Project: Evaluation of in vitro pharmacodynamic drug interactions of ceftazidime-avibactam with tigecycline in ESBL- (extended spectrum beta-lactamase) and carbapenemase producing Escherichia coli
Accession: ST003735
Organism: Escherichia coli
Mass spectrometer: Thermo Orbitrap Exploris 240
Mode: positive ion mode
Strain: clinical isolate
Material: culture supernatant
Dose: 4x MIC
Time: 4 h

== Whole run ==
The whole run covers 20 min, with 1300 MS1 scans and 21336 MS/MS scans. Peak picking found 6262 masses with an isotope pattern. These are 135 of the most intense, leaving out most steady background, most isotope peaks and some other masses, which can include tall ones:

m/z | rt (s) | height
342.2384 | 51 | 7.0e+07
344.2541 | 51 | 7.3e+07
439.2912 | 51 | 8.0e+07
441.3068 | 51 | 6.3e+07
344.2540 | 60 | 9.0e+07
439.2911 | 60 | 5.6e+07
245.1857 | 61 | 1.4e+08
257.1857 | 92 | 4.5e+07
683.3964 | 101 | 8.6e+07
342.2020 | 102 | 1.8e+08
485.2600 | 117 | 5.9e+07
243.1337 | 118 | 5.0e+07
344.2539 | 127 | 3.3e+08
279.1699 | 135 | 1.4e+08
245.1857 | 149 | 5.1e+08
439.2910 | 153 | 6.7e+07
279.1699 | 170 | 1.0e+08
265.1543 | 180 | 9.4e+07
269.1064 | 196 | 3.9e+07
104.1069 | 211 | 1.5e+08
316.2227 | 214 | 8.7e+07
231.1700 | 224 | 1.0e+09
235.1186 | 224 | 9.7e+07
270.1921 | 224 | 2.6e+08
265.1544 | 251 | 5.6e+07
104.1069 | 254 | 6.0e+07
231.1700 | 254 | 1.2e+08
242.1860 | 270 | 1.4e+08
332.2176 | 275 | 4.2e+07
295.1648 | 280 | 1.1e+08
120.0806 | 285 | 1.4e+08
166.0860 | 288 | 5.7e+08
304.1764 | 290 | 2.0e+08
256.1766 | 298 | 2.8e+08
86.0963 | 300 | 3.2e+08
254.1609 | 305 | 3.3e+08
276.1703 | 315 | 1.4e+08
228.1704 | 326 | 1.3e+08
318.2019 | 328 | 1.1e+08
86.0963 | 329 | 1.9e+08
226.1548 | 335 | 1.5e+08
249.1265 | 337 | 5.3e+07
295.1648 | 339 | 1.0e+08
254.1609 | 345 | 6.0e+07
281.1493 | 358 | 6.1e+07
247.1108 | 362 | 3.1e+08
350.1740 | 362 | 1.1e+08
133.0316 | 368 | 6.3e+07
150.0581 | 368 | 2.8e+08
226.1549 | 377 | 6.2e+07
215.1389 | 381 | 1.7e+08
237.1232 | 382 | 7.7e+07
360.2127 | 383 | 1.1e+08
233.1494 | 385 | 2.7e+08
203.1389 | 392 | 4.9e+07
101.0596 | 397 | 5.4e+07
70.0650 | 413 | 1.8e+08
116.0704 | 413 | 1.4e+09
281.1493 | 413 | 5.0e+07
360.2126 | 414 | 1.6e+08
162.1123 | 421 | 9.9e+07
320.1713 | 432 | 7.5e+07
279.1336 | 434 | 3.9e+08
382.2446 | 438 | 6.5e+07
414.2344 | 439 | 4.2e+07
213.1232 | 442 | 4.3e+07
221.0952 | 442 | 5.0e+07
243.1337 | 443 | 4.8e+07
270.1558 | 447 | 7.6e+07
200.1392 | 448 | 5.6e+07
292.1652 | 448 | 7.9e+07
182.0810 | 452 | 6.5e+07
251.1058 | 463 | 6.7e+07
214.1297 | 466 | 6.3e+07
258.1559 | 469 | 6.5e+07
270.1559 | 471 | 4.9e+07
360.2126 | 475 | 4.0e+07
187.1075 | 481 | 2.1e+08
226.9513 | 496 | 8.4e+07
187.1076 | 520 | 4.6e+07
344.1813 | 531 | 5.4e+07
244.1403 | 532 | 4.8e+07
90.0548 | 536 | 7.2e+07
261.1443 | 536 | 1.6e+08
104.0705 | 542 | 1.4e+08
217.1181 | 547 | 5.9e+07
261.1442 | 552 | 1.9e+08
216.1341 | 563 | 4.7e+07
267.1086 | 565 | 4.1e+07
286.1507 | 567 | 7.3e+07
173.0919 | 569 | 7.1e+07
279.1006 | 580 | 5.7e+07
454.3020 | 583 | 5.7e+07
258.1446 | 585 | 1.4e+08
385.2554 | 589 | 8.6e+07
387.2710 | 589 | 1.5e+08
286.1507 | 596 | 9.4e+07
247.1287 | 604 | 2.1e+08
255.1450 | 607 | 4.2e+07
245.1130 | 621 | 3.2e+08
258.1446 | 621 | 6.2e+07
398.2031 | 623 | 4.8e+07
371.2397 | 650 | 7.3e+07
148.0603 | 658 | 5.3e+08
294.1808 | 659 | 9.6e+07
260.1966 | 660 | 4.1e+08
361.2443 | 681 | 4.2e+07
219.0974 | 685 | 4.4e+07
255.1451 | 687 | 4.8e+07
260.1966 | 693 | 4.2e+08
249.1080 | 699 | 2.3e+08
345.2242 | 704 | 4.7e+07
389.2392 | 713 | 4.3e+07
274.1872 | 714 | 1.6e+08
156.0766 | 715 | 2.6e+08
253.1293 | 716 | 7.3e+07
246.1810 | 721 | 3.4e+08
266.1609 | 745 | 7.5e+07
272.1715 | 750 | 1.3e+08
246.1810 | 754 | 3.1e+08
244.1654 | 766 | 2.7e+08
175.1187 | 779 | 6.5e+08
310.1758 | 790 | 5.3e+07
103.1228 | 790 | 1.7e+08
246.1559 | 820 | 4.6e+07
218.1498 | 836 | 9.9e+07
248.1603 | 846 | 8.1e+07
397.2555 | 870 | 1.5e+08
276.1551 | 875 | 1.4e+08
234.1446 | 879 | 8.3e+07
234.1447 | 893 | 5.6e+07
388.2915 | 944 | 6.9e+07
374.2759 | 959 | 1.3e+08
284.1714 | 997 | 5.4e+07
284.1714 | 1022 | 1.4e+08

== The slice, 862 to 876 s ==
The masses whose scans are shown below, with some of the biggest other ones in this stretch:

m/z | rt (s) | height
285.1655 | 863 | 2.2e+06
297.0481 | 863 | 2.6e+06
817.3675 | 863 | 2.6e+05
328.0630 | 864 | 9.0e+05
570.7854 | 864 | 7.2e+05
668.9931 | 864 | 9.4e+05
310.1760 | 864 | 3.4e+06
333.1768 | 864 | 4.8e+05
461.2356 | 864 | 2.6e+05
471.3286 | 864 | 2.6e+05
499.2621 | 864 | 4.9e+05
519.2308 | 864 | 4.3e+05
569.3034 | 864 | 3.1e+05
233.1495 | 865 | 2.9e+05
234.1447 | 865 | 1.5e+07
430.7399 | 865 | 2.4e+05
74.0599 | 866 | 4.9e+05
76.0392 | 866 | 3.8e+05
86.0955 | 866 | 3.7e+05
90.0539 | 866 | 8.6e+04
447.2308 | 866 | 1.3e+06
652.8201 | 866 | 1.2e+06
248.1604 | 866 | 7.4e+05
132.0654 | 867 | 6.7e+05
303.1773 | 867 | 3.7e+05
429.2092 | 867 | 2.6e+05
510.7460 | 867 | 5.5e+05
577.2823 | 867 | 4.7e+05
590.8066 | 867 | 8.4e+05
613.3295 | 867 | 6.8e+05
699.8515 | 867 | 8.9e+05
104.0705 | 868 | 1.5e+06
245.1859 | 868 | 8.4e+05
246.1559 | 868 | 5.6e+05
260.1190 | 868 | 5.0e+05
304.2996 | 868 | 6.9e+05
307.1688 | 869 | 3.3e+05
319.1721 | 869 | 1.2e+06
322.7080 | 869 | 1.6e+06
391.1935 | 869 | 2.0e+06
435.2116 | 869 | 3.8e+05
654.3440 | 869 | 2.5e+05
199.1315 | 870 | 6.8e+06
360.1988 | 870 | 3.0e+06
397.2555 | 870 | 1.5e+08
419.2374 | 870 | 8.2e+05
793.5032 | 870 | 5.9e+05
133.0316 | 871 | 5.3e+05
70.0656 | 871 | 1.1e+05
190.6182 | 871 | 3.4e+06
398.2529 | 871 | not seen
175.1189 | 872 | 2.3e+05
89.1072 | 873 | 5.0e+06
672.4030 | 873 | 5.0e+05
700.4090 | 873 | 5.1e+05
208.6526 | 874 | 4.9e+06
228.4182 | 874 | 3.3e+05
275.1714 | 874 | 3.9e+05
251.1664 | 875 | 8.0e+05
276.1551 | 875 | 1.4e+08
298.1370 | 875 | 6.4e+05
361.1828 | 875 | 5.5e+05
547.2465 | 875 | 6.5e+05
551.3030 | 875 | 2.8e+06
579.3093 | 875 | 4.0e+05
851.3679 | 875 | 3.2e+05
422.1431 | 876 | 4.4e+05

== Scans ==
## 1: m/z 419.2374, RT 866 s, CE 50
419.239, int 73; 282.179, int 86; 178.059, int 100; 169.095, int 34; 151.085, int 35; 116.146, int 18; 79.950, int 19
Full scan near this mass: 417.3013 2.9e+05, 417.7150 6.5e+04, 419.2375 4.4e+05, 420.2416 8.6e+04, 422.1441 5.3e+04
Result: Likely formula C18H32N6O4 ([M+Na]+, ion C18H32N6NaO4+). Estimated probability 0.97. Likely class: Polypeptides.
Fragment ions:
151.085 C6H12N2NaO+
169.095 C6H14N2NaO2+
178.059 C6H9N3NaO2+
419.239 C18H32N6NaO4+ (precursor)
Ranked candidates for C18H32N6O4 [M+Na]+:
CCC(C)C(NC(=O)C(N)CCCCN)C(=O)NC(Cc1cnc[nH]1)C(=O)O (0.07)
CC(C)CC(N)C(=O)NC(CCCCN)C(=O)NC(Cc1cnc[nH]1)C(=O)O (0.04)
CC(C)CC(NC(=O)C(N)CCCCN)C(=O)NC(Cc1cnc[nH]1)C(=O)O (0.03)
other (0.86)

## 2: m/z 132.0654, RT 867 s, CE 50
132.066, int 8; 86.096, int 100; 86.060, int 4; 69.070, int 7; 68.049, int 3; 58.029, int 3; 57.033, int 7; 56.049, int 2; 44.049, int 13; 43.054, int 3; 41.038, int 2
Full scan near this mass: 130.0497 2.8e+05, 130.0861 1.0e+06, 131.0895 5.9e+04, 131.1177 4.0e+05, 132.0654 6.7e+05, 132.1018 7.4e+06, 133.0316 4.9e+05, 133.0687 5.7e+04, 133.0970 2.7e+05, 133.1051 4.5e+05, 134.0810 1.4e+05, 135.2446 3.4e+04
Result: Ion formula C5H10NO3+; adduct and structure open. Much of the strong signal is not assigned to this ion. The spectrum may be mixed.

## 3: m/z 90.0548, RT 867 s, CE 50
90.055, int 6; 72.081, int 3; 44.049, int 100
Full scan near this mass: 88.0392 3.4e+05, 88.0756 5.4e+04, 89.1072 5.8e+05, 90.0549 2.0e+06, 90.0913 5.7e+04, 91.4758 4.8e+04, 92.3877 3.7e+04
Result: [M+H]+ of C3H7NO2; best candidate, uncertain: Alanine, CC(N)C(=O)O. Estimated probability 0.51. Likely class: Carboxylic acids and derivatives.
Fragment ions:
44.049 C2H6N+ (CH2O2 lost)
90.055 C3H8NO2+ (precursor)
Ranked candidates for C3H7NO2 [M+H]+:
Alanine, CC(N)C(=O)O (0.51)
Sarcosine, CNCC(=O)O (0.13)
other (0.36)

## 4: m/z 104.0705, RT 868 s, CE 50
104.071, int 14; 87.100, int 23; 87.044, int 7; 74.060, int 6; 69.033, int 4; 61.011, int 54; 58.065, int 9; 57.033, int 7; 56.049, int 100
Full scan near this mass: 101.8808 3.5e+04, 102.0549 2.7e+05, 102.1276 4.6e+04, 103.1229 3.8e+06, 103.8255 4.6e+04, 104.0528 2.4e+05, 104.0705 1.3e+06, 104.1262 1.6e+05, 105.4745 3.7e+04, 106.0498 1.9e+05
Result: Likely formula C4H9NO2 ([M+H]+, ion C4H10NO2+). Estimated probability 0.86.
Fragment ions:
56.049 C3H6N+ (CH4O2 lost)
57.033 C3H5O+ (CH5NO lost)
58.065 C3H8N+ (CH2O2 lost)
69.033 C4H5O+ (H2O + NH3 lost)
74.060 C3H8NO+ (CH2O lost)
87.044 C4H7O2+ (NH3 lost)
104.071 C4H10NO2+ (precursor)
Ranked candidates for C4H9NO2 [M+H]+:
(3-aminooxetan-3-yl)methanol, NC1(CO)COC1 (0.11)
other (0.89)

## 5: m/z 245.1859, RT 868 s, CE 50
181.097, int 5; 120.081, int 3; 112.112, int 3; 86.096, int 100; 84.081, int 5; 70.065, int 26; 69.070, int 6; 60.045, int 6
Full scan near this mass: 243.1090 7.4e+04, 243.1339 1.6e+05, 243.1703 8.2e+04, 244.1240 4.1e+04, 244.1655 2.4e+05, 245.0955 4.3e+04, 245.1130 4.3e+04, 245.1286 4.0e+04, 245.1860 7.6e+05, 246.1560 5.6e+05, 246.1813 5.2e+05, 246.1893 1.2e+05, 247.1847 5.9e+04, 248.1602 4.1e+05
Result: [M+H]+ of C12H24N2O3; a weak lead is H-Leu-Ile-OH, CCC(C)C(NC(=O)C(N)CC(C)C)C(=O)O or something close to it. Estimated probability 0.57. Likely class: Carboxylic acids and derivatives.
Fragment ions:
60.045 C2H6NO+
69.070 C5H9+
70.065 C4H8N+
84.081 C5H10N+
86.096 C5H12N+

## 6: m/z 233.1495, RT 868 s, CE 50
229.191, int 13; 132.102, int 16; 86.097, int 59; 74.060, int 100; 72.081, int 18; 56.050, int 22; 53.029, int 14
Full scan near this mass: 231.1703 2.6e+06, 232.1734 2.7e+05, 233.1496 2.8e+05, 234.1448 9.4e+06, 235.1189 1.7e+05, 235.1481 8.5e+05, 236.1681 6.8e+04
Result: Likely formula C10H20N2O4 ([M+H]+, ion C10H21N2O4+). Estimated probability 0.95. Likely class: Carboxylic acids and derivatives.
Fragment ions:
56.050 C3H6N+
72.081 C4H10N+
74.060 C3H8NO+
86.097 C5H12N+
132.102 C6H14NO2+

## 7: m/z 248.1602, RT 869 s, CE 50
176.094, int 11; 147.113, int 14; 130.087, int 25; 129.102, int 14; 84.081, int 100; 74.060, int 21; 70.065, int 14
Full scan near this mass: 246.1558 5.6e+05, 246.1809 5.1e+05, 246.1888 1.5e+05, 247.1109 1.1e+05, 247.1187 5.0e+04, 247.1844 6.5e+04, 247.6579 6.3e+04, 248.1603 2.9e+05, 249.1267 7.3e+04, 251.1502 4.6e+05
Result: Likely Thr-Lys, CC(O)C(N)C(=O)NC(CCCCN)C(=O)O or a close isomer (C10H21N3O4, [M+H]+). Estimated probability 0.73. Likely class: Carboxylic acids and derivatives.
Fragment ions:
70.065 C4H8N+
74.060 C3H8NO+
84.081 C5H10N+
129.102 C6H13N2O+
130.087 C6H12NO2+
147.113 C6H15N2O2+
176.094 C10H12N2O+•

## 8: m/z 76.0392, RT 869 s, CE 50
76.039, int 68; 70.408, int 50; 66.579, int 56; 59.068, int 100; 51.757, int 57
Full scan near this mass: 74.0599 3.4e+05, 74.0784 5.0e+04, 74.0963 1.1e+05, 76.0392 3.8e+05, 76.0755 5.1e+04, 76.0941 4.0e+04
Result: Best ion formula, uncertain: C2H6NO2+. This scan alone may not settle the call. Much of the strong signal is not assigned to this ion.

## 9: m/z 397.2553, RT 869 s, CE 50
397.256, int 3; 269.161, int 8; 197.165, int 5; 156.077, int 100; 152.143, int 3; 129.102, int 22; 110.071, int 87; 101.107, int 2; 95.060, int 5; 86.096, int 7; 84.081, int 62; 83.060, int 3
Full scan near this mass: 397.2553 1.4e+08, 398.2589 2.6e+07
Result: Comes out with scan 1, and together they fit one molecule, C18H32N6O4, as [M+Na]+ there and [M+H]+ here. [M+H]+ of C18H32N6O4; a weak lead is CC(C)CC(NC(=O)C(Cc1cnc[nH]1)NC(=O)C(N)CCCCN)C(=O)O or something close to it. Estimated probability 0.52. Likely class: Polypeptides.
Fragment ions:
84.081 C5H10N+
86.096 C5H12N+
95.060 C5H7N2+
110.071 C5H8N3+
129.102 C6H13N2O+
156.077 C6H10N3O2+
197.165 C11H21N2O+
269.161 C12H21N4O3+
397.256 C18H33N6O4+ (precursor)

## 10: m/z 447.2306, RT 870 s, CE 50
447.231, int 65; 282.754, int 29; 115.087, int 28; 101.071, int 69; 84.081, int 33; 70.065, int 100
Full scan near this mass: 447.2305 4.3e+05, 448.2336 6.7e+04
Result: Likely formula C16H30N8O7 ([M+H]+, ion C16H31N8O7+). This scan alone may not settle the call. Estimated probability 0.78.
Fragment ions:
70.065 C4H8N+
84.081 C5H10N+
101.071 C4H9N2O+
115.087 C5H11N2O+
447.231 C16H31N8O7+ (precursor)

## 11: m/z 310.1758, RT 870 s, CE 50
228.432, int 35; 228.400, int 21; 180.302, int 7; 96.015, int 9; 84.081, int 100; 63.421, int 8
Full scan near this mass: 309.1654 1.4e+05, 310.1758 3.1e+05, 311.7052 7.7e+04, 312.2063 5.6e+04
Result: Best ion formula, uncertain: C15H24N3O4+. Estimated probability 0.64.
Fragment ions:
84.081 C5H10N+

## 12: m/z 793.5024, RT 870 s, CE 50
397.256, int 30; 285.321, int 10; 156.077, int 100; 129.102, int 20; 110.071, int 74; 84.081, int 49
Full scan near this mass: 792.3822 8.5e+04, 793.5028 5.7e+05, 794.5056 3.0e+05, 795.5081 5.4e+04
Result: Appears at about the same time as scan 9, and the two masses fit one molecule, C18H32N6O4, as [M+H]+ there and [2M+H]+ here. That would make the ion C36H65N12O8+.
Fragment ions:
84.081 C5H10N+
110.071 C5H8N3+
129.102 C6H13N2O+
156.077 C6H10N3O2+

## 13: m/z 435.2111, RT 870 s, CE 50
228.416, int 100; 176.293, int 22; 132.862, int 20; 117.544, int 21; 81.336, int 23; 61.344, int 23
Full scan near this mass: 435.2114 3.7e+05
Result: Elutes with scan 9, and together they fit one molecule, C18H32N6O4, as [M+H]+ there and [M+K]+ here. So this ion is probably C18H32KN6O4+.

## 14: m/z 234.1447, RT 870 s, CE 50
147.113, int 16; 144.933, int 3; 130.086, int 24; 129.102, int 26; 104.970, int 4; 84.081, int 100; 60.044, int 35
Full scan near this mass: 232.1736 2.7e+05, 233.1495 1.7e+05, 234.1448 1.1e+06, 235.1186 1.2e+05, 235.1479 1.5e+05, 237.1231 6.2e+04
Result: Likely Seryl-lysine, NCCCCC(NC(=O)C(N)CO)C(=O)O or a close isomer (C9H19N3O4, [M+H]+). Estimated probability 0.78. Likely class: Carboxylic acids and derivatives.
Fragment ions:
60.044 C2H6NO+
84.081 C5H10N+
129.102 C6H13N2O+
130.086 C6H12NO2+
147.113 C6H15N2O2+ (C3H5NO2 lost)

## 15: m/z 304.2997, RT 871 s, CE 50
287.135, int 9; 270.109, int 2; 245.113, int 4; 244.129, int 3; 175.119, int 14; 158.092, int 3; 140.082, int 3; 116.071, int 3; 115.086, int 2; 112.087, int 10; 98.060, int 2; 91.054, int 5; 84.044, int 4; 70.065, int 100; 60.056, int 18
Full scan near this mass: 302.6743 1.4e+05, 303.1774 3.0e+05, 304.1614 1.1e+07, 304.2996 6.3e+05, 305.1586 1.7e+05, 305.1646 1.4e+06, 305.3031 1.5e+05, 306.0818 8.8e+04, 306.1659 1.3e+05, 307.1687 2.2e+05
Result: [M]+ of C21H38N; a weak lead is Benzododecinium, CCCCCCCCCCCC[N+](C)(C)Cc1ccccc1 or something close to it. Estimated probability 0.68. The spectrum may be mixed.
Fragment ions:
70.065 C4H8N+
91.054 C7H7+

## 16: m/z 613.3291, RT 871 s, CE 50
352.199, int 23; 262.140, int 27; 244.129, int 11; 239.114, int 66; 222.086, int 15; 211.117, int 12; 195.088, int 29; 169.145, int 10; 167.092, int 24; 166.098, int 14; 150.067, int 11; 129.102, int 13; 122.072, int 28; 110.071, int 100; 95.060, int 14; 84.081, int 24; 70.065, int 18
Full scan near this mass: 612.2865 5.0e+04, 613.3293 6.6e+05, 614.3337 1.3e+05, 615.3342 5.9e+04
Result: Likely formula C26H44N8O9 ([M+H]+, ion C26H45N8O9+). Estimated probability 0.90. Likely class: Polypeptides.
Fragment ions:
70.065 C4H8N+
84.081 C5H10N+
95.060 C5H7N2+
110.071 C5H8N3+
122.072 C6H8N3+
129.102 C6H13N2O+
150.067 C7H8N3O+
166.098 C8H12N3O+
167.092 C7H11N4O+
169.145 C8H17N4+
195.088 C8H11N4O2+
211.117 C8H19O6+
222.086 C10H12N3O3+
239.114 C10H15N4O3+
244.129 C10H18N3O4+
262.140 C10H20N3O5+
352.199 C18H28N2O5+•

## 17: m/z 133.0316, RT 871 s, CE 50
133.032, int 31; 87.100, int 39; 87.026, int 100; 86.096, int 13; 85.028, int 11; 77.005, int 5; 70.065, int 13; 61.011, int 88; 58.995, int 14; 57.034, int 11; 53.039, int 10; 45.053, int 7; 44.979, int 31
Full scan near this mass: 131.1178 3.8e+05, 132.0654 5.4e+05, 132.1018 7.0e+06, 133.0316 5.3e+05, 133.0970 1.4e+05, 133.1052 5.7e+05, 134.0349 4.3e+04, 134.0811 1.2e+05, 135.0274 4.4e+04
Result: Precursor loses CH2O2 to 87.026. By mass alone: 85.028 C4H5O2+, 57.034 C3H5O+, 53.039 C4H5+. The spectrum may be mixed.

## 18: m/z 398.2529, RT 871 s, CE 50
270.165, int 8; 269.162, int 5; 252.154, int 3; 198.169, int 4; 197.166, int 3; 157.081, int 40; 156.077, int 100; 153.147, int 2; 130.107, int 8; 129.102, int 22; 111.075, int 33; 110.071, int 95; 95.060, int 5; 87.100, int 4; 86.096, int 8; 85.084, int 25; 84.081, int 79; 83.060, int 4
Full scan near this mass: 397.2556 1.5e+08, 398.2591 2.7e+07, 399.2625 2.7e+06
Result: By mass alone: 156.077 C6H10N3O2+, 129.102 C6H13N2O+, 110.071 C5H8N3+, 95.060 C5H7N2+, 86.096 C5H12N+, 84.081 C5H10N+. Often a marker: 110.071 (histidine immonium), 84.081 (lysine or pipecolate immonium); isomers are possible.

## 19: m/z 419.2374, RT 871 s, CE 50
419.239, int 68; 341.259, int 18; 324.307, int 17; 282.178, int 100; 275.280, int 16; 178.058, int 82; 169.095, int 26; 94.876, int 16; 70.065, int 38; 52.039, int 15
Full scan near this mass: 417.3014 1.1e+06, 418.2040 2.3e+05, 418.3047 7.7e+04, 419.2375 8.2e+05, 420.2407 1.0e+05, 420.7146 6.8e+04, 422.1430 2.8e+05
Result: Comes out with scan 9, and together they fit one molecule, C18H32N6O4, as [M+H]+ there and [M+Na]+ here. The ion is then C18H32N6NaO4+.
Fragment ions:
70.065 C4H8N+
169.095 C6H14N2NaO2+
178.058 C6H9N3NaO2+
282.178 C12H25N3NaO3+
419.239 C18H32N6NaO4+ (precursor)
Ranked candidates for C18H32N6O4 [M+Na]+:
CCC(C)C(NC(=O)C(N)CCCCN)C(=O)NC(Cc1cnc[nH]1)C(=O)O (0.07)
CC(C)CC(N)C(=O)NC(CCCCN)C(=O)NC(Cc1cnc[nH]1)C(=O)O (0.04)
CC(C)CC(NC(=O)C(N)CCCCN)C(=O)NC(Cc1cnc[nH]1)C(=O)O (0.03)
other (0.86)

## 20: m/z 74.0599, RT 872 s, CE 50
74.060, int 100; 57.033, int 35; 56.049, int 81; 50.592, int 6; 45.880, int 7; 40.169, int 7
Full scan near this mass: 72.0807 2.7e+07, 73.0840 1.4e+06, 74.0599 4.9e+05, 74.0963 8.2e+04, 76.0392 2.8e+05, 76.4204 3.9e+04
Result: Ion formula C3H8NO+; adduct and structure open. May be an in-source fragment. Estimated probability 1.00.
Fragment ions:
56.049 C3H6N+ (H2O lost)
57.033 C3H5O+ (NH3 lost)
74.060 C3H8NO+ (precursor)

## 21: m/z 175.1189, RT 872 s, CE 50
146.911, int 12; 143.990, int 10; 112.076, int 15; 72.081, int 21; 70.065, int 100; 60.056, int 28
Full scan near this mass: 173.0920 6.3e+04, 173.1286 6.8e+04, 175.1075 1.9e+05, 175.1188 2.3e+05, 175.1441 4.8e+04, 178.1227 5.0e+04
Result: Likely Arginine, NC(N)=NCCCC(N)C(=O)O (C6H14N4O2, [M+H]+). Estimated probability 0.86. Likely class: Carboxylic acids and derivatives. The spectrum may be mixed.
Fragment ions:
70.065 C4H8N+
72.081 C4H10N+
Ranked candidates for C6H14N4O2 [M+H]+:
Arginine, NC(N)=NCCCC(N)C(=O)O (0.86)
other (0.14)

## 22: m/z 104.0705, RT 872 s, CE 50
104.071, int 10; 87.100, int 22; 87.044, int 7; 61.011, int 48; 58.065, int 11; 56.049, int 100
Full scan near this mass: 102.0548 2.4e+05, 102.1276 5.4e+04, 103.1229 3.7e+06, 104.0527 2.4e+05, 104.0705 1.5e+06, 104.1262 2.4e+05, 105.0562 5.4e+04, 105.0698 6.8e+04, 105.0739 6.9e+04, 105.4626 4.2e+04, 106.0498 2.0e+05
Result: Likely formula C4H9NO2 ([M+H]+, ion C4H10NO2+). Estimated probability 0.85.
Fragment ions:
56.049 C3H6N+ (CH4O2 lost)
58.065 C3H8N+ (CH2O2 lost)
87.044 C4H7O2+ (NH3 lost)
104.071 C4H10NO2+ (precursor)
Ranked candidates for C4H9NO2 [M+H]+:
(3-aminooxetan-3-yl)methanol, NC1(CO)COC1 (0.11)
other (0.89)

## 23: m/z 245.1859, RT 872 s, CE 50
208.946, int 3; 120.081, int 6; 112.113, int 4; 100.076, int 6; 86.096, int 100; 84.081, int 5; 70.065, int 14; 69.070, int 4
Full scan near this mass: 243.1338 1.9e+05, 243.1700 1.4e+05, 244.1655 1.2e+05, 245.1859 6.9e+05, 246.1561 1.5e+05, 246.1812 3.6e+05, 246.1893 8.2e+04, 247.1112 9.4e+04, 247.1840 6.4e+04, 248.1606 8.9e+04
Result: [M+H]+ of C12H24N2O3; a weak lead is H-Leu-Ile-OH, CCC(C)C(NC(=O)C(N)CC(C)C)C(=O)O or something close to it. Estimated probability 0.57. Likely class: Carboxylic acids and derivatives.
Fragment ions:
70.065 C4H8N+
84.081 C5H10N+
86.096 C5H12N+
100.076 C5H10NO+
112.113 C7H14N+
120.081 C8H10N+

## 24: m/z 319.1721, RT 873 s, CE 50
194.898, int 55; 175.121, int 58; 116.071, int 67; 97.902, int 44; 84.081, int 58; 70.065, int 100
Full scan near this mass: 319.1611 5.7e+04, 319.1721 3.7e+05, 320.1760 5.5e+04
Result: Likely formula C11H22N6O5 ([M+H]+, ion C11H23N6O5+). Estimated probability 0.93. Likely class: Polypeptides. This scan alone may not settle the call.
Fragment ions:
70.065 C4H8N+
84.081 C5H10N+
116.071 C5H10NO2+
Ranked candidates for C11H22N6O5 [M+H]+:
Gly-Ser-Arg, NCC(=O)NC(CO)C(=O)NC(CCCN=C(N)N)C(=O)O (0.32)
other (0.68)

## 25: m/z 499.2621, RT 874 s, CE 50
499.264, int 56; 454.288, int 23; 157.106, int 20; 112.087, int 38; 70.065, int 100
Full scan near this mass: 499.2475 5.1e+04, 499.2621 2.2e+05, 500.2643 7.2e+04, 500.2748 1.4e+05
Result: Likely formula C20H34N8O7 ([M+H]+, ion C20H35N8O7+). Estimated probability 0.90. Likely class: Polypeptides. This scan alone may not settle the call.
Fragment ions:
70.065 C4H8N+
112.087 C5H10N3+
499.264 C20H35N8O7+ (precursor)
Ranked candidates for C20H34N8O7 [M+H]+:
N=C(N)NCCCC(N)C(=O)NCC(=O)N1CCCC1C(=O)N1CC(O)CC1C(=O)NCC(=O)O (in silico) (0.14)
other (0.86)

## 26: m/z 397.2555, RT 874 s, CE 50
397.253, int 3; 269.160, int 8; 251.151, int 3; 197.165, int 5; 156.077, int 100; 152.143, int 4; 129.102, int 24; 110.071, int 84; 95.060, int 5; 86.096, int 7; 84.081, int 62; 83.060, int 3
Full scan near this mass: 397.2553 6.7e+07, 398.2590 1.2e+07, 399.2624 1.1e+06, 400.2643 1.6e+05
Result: Appears at about the same time as scan 1, and together they fit one molecule, C18H32N6O4, as [M+Na]+ there and [M+H]+ here. [M+H]+ of C18H32N6O4; a weak lead is CC(C)CC(NC(=O)C(Cc1cnc[nH]1)NC(=O)C(N)CCCCN)C(=O)O or something close to it. Estimated probability 0.53. Likely class: Polypeptides.
Fragment ions:
84.081 C5H10N+
86.096 C5H12N+
95.060 C5H7N2+
110.071 C5H8N3+
129.102 C6H13N2O+
156.077 C6H10N3O2+
197.165 C11H21N2O+
269.160 C12H21N4O3+
397.253 C18H33N6O4+ (precursor)

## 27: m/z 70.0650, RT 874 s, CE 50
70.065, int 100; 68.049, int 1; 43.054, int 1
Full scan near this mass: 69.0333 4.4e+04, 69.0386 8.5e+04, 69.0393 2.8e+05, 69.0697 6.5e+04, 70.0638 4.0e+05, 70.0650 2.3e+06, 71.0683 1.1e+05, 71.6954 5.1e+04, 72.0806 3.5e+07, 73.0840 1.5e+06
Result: Appears at about the same time as scan 16, which has this ion among its fragments, so it may be a piece broken off in the ion source. Going by this scan only: Ion formula C4H8N+; adduct and structure open.

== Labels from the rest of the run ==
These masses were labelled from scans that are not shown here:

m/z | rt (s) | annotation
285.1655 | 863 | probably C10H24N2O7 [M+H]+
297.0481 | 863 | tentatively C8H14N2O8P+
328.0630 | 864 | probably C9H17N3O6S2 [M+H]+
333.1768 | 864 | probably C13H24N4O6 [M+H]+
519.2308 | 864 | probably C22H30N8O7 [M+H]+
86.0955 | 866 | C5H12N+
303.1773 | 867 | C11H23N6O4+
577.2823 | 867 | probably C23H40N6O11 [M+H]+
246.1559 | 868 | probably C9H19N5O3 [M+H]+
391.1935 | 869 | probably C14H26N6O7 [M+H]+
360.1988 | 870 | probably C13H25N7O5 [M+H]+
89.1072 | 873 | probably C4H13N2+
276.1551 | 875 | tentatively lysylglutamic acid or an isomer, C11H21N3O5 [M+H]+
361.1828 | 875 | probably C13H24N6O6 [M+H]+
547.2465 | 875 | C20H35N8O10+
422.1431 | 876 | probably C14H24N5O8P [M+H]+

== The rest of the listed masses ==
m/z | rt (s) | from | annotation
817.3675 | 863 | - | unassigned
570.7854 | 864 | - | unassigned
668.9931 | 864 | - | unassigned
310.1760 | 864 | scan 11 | tentatively C15H24N3O4+
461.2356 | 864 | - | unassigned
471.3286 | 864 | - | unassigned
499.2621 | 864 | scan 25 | probably C20H34N8O7 [M+H]+
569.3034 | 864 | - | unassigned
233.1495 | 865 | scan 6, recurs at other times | probably C10H20N2O4 [M+H]+ (perhaps background, or a peak's tail)
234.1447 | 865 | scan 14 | likely Seryl-lysine or an isomer, C9H19N3O4 [M+H]+
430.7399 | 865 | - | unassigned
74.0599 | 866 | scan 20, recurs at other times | C3H8NO+ (perhaps background, or a peak's tail)
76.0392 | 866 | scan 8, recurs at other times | tentatively C2H6NO2+ (the spectrum may be mixed) (perhaps background, or a peak's tail)
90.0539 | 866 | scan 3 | tentatively Alanine, C3H7NO2 [M+H]+
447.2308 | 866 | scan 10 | probably C16H30N8O7 [M+H]+
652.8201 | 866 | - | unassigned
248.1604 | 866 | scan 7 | likely Thr-Lys or an isomer, C10H21N3O4 [M+H]+
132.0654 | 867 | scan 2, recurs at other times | probably C5H10NO3+ (the spectrum may be mixed) (perhaps background, or a peak's tail)
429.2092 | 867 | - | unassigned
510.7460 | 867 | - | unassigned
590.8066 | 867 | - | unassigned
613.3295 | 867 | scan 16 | probably C26H44N8O9 [M+H]+
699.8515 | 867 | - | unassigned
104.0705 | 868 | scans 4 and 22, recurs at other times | probably C4H9NO2 [M+H]+ (perhaps background, or a peak's tail)
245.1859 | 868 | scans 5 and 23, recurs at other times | tentatively H-Leu-Ile-OH or an isomer, C12H24N2O3 [M+H]+ (perhaps background, or a peak's tail)
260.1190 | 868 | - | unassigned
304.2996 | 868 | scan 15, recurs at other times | tentatively Benzododecinium or an isomer, C21H38N [M]+ (the spectrum may be mixed), usually a lab contaminant (perhaps background, or a peak's tail)
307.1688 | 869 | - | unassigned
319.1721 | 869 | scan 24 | probably C11H22N6O5 [M+H]+
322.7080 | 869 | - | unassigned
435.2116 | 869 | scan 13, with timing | probably [M+K]+ of the molecule that gives 397.2555 (C18H32N6O4)
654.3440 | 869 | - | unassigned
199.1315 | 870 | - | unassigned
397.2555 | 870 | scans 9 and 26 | tentatively CC(C)CC(NC(=O)C(Cc1cnc[nH]1)NC(=O)C(N)CCCCN)C(=O)O or an isomer, C18H32N6O4 [M+H]+
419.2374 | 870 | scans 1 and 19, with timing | probably [M+Na]+ of the molecule that gives 397.2555 (C18H32N6O4)
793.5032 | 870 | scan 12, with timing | probably [2M+H]+ of the molecule that gives 397.2555 (C18H32N6O4)
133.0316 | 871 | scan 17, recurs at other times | unassigned (perhaps background, or a peak's tail)
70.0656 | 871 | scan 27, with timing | C4H8N+, probably an in-source fragment of the molecule that gives 613.3295 (C26H44N8O9)
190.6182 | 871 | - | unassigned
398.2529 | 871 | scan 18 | unassigned
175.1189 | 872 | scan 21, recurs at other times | likely Arginine, C6H14N4O2 [M+H]+ (the spectrum may be mixed) (perhaps background, or a peak's tail)
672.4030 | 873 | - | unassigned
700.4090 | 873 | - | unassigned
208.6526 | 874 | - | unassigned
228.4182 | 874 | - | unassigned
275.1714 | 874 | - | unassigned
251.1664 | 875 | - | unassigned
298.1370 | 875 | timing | probably [M+Na]+ of the molecule that gives 276.1551 (tentatively lysylglutamic acid or an isomer)
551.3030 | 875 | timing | probably [2M+H]+ of the molecule that gives 276.1551 (tentatively lysylglutamic acid or an isomer)
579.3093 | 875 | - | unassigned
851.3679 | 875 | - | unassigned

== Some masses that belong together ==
- At 867 s, 2 masses probably come from one molecule, C26H44N8O9: 613.3295 [M+H]+ and 70.0656 fragment.
- At 870 s, 4 masses probably come from one molecule, tentatively CC(C)CC(NC(=O)C(Cc1cnc[nH]1)NC(=O)C(N)CCCCN)C(=O)O or an isomer (C18H32N6O4): 397.2555 [M+H]+, 419.2374 [M+Na]+, 435.2116 [M+K]+ and 793.5032 [2M+H]+.
- At 875 s, 3 masses probably come from one molecule, tentatively lysylglutamic acid or an isomer (C11H21N3O5): 276.1551 [M+H]+, 298.1370 [M+Na]+ and 551.3030 [2M+H]+.